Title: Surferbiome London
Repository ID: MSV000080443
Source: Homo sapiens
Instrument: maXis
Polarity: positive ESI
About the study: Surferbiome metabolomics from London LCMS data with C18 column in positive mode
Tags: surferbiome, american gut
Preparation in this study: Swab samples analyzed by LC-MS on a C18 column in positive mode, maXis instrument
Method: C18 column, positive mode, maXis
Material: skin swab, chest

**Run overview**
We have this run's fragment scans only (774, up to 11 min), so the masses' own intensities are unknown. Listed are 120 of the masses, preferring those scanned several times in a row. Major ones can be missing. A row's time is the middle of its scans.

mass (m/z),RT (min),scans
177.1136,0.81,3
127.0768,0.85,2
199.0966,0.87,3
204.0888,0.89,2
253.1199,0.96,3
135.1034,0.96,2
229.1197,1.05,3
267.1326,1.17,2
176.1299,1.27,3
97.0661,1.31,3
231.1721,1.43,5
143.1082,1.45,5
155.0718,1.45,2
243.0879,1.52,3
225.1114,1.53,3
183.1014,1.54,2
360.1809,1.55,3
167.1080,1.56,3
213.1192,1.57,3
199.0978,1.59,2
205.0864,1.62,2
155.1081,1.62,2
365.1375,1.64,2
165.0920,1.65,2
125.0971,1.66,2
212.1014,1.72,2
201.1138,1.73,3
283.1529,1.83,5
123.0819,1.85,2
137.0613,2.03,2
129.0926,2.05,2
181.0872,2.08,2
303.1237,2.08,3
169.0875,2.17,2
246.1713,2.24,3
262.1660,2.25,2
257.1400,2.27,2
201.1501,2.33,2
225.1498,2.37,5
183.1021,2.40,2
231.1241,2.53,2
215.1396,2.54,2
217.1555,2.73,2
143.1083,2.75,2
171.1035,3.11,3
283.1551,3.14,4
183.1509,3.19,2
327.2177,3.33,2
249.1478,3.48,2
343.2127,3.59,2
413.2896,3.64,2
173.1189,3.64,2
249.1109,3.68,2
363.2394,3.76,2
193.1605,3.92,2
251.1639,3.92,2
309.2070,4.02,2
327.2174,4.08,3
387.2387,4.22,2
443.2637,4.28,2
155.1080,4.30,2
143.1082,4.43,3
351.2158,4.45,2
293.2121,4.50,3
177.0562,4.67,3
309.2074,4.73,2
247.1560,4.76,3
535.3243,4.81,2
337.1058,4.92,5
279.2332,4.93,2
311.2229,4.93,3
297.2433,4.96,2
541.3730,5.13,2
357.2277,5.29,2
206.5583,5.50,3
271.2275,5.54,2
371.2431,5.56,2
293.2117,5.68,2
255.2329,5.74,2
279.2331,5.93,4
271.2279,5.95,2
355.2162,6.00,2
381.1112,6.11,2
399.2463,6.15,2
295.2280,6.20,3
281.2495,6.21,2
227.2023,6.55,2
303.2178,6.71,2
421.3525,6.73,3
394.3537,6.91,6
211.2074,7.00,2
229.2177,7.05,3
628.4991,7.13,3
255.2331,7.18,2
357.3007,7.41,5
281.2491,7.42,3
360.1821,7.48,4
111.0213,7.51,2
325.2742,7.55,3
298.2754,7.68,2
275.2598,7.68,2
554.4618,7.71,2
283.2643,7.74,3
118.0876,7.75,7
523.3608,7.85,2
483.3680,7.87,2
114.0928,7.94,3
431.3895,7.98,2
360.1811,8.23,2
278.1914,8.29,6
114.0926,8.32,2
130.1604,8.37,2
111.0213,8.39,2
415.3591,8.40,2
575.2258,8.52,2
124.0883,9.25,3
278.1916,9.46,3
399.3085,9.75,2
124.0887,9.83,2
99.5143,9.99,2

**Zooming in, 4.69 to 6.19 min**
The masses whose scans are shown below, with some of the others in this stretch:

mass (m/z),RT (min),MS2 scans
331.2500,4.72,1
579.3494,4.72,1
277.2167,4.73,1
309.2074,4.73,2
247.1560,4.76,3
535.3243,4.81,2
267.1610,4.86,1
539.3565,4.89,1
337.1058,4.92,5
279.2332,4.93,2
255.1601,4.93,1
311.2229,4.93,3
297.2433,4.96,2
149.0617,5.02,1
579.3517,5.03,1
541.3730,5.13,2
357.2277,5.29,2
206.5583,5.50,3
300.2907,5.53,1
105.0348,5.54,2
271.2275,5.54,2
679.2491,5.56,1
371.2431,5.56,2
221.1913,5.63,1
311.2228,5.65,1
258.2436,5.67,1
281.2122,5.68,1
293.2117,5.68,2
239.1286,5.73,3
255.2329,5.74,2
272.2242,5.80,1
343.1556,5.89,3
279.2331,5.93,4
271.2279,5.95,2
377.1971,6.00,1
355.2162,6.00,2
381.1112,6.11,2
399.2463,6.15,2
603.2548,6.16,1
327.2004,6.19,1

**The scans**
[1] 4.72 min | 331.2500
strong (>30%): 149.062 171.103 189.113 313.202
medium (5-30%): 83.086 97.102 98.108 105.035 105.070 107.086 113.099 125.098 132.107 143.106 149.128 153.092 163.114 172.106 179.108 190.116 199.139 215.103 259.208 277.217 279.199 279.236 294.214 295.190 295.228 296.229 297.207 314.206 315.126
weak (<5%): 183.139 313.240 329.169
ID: Precursor loses 2 H2O to 295.228, 3 H2O to 277.217. Small ions: 107.086 C8H11+, 105.070 C8H9+.

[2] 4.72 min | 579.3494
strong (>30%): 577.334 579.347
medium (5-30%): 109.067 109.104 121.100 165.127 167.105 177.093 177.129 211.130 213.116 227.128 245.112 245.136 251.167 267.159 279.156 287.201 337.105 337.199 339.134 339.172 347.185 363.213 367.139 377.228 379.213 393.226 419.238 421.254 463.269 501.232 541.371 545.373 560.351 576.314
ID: Small ions: 165.127 C11H17O+, 121.100 C9H13+.

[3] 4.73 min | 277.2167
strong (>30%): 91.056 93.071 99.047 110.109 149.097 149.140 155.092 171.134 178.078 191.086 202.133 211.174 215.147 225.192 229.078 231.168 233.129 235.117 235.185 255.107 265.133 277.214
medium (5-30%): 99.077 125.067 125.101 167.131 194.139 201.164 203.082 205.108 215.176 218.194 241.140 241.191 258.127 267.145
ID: Best ion formula, uncertain: C18H29O2+. This spectrum alone may not be enough to confirm it. Some main peaks are unassigned, so the spectrum may be mixed.

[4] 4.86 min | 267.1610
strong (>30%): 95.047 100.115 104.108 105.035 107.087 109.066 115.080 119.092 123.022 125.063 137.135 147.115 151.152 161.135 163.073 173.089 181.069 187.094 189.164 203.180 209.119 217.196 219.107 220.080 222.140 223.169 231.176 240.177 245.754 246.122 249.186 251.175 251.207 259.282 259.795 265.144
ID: Best ion formula, uncertain: C15H23O4+. This scan alone may not settle the call.

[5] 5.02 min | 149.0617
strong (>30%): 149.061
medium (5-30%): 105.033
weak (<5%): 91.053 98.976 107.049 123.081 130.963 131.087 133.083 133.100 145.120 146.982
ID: Small ions: 107.049 C7H7O+.

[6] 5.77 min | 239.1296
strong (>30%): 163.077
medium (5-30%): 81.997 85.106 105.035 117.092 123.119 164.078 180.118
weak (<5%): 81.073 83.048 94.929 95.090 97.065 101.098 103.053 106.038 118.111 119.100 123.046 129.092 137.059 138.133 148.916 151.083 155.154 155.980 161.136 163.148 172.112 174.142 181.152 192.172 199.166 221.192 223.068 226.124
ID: Composition C13H19O4+; not identified further. This scan alone may not settle the call. Some main peaks are unassigned, so the spectrum may be mixed.

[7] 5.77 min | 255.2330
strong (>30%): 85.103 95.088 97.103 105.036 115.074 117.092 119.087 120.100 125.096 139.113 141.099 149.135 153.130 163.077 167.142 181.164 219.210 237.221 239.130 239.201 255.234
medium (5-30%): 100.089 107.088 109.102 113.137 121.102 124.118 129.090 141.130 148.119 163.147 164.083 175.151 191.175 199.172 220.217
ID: Fragments: 237.221 C16H29O+, 219.210 C16H27+, 167.142 C11H19O+. Composition C16H31O2+; not identified further. Some main peaks are unassigned, so the spectrum may be mixed.

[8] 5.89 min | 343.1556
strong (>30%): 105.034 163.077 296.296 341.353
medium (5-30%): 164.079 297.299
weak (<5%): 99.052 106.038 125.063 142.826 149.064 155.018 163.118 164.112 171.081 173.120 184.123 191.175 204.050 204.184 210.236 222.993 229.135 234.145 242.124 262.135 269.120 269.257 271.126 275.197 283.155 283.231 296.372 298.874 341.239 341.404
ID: Composition C20H23O5+; not identified further. This scan alone may not settle the call.

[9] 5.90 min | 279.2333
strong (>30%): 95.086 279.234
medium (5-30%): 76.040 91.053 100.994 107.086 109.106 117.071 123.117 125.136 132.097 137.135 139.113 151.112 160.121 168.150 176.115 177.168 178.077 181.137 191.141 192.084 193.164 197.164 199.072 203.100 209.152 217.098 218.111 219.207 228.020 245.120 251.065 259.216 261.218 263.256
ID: Small ions: 123.117 C9H15+, 76.040 C2H6NO2+.

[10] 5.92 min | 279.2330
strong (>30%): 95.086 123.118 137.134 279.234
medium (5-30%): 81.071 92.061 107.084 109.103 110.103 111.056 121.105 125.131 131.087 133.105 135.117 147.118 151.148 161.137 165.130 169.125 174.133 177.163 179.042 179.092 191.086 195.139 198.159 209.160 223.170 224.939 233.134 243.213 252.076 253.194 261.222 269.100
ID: Precursor loses C4H8 to 223.170. Small ions: 151.148 C11H19+, 135.117 C10H15+, 95.086 C7H11+.

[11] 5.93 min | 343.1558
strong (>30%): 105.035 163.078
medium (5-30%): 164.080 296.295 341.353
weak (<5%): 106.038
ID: Composition C20H23O5+; not identified further. This scan alone may not settle the call. Some main peaks are unassigned, so the spectrum may be mixed.

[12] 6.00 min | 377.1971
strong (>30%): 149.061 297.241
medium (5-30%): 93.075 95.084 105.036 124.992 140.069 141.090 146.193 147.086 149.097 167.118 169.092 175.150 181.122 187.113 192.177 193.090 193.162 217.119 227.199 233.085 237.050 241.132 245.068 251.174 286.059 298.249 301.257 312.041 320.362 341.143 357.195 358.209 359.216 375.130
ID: Best ion formula, uncertain: C16H34NaO6S+. Another ion of the same compound would help confirm this.

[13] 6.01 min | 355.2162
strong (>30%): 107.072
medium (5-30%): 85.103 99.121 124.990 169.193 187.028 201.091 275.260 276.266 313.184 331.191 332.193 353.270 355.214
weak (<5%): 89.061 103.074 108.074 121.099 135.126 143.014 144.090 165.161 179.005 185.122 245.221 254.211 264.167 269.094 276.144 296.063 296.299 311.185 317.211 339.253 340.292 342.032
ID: Best ion formula, uncertain: C16H35O6S+. This scan alone may not settle the call. Some main peaks are unassigned, so the spectrum may be mixed.

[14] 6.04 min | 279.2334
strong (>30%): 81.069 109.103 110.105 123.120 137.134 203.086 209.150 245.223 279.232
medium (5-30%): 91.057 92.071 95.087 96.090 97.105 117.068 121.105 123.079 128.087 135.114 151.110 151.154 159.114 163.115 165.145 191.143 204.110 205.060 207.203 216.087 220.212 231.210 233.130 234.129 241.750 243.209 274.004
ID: Composition C18H31O2+; not identified further. This scan alone may not settle the call. Some main peaks are unassigned, so the spectrum may be mixed.

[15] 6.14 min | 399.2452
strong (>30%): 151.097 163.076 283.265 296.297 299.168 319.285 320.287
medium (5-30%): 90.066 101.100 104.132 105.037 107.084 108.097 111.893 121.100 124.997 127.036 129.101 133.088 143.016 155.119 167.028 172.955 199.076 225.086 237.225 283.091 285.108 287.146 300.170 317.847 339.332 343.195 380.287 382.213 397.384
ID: Precursor loses SO3 to 319.285. Small ions: 121.100 C9H13+, 107.084 C8H11+.

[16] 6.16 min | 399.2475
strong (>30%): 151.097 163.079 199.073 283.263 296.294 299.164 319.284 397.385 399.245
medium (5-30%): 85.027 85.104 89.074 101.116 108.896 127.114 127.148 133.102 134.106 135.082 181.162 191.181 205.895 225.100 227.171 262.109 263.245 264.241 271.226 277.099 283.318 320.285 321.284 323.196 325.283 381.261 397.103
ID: Small ions: 127.148 C9H19+, 85.027 C4H5O2+.

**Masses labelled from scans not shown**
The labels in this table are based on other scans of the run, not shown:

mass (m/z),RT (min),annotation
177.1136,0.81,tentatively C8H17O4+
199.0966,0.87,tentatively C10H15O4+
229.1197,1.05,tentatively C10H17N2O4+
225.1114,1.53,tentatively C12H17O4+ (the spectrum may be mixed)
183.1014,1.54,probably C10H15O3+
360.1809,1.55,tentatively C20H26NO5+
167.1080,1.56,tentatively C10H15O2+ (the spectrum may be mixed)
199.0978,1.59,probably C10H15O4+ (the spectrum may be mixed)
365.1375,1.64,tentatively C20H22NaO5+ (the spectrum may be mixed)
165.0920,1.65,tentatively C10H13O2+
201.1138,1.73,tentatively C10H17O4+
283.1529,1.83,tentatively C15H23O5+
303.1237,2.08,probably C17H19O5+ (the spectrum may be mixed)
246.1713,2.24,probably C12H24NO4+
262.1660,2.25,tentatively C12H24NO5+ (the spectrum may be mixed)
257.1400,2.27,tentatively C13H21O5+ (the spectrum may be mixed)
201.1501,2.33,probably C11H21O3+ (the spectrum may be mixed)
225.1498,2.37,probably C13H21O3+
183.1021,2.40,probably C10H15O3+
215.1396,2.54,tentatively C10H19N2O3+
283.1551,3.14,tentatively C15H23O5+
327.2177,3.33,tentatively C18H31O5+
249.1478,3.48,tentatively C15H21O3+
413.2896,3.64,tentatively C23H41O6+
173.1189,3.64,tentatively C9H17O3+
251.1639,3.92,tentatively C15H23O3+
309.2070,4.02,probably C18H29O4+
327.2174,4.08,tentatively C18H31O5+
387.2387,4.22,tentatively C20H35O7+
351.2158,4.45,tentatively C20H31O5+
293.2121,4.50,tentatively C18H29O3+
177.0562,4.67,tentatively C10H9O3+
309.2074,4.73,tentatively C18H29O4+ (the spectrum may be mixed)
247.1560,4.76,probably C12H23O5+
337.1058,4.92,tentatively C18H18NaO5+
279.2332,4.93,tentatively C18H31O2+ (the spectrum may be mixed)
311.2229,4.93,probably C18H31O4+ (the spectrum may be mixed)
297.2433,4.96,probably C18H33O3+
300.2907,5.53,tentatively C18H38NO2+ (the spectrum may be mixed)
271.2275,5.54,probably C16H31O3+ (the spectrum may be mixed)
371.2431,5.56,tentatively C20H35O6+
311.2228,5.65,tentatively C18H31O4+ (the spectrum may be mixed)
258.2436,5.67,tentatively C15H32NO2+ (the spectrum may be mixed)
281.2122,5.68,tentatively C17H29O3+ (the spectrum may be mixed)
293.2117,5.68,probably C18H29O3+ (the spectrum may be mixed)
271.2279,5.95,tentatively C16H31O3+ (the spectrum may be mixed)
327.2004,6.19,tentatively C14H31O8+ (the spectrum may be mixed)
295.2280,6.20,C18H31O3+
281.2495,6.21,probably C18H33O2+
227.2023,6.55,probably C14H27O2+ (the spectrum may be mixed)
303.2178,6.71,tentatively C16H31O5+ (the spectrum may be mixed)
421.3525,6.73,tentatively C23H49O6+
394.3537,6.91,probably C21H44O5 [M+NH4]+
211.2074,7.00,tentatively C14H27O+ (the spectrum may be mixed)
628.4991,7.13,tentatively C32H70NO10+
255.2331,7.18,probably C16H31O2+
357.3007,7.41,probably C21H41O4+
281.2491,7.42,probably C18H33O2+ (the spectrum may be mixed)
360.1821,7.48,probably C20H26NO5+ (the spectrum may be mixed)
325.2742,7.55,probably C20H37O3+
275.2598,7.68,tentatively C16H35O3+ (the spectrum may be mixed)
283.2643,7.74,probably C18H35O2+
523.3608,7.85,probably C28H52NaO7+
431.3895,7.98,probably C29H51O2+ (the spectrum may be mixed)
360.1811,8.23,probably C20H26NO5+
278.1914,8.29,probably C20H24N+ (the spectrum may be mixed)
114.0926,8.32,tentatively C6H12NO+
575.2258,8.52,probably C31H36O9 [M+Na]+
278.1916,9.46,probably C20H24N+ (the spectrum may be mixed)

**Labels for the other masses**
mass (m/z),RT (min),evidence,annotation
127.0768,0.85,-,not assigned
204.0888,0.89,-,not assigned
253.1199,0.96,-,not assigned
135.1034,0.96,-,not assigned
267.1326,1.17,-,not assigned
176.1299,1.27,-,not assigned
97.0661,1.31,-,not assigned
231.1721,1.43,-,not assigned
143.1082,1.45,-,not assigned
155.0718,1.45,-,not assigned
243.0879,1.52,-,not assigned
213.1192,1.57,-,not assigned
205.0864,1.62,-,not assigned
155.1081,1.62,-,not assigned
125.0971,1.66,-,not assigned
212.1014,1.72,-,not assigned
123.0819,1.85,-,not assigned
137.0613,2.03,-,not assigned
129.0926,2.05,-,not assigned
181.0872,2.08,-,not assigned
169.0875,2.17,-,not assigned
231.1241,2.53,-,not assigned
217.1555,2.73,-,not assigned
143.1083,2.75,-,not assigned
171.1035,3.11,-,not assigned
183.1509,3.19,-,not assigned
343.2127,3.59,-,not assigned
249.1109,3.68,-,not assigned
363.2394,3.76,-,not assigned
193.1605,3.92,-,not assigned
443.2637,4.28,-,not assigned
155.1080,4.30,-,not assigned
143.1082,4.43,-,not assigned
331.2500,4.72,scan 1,not assigned
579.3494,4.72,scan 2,not assigned
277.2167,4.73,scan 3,tentatively C18H29O2+ (the spectrum may be mixed)
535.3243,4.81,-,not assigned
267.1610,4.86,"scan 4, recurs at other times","tentatively C15H23O4+ (perhaps background, or a peak's tail)"
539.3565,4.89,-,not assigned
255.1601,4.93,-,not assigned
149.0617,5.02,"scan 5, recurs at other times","not assigned (perhaps background, or a peak's tail)"
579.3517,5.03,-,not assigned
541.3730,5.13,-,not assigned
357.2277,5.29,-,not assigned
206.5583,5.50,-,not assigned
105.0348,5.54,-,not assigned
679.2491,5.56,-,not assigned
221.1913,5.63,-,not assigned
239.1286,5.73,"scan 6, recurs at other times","probably C13H19O4+ (the spectrum may be mixed) (perhaps background, or a peak's tail)"
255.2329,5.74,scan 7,probably C16H31O2+ (the spectrum may be mixed)
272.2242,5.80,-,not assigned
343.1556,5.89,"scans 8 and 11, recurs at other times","probably C20H23O5+ (perhaps background, or a peak's tail)"
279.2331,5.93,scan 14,probably C18H31O2+ (the spectrum may be mixed)
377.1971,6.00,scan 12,tentatively C16H34NaO6S+
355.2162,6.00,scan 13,tentatively C16H35O6S+ (the spectrum may be mixed)
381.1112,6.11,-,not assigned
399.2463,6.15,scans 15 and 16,not assigned
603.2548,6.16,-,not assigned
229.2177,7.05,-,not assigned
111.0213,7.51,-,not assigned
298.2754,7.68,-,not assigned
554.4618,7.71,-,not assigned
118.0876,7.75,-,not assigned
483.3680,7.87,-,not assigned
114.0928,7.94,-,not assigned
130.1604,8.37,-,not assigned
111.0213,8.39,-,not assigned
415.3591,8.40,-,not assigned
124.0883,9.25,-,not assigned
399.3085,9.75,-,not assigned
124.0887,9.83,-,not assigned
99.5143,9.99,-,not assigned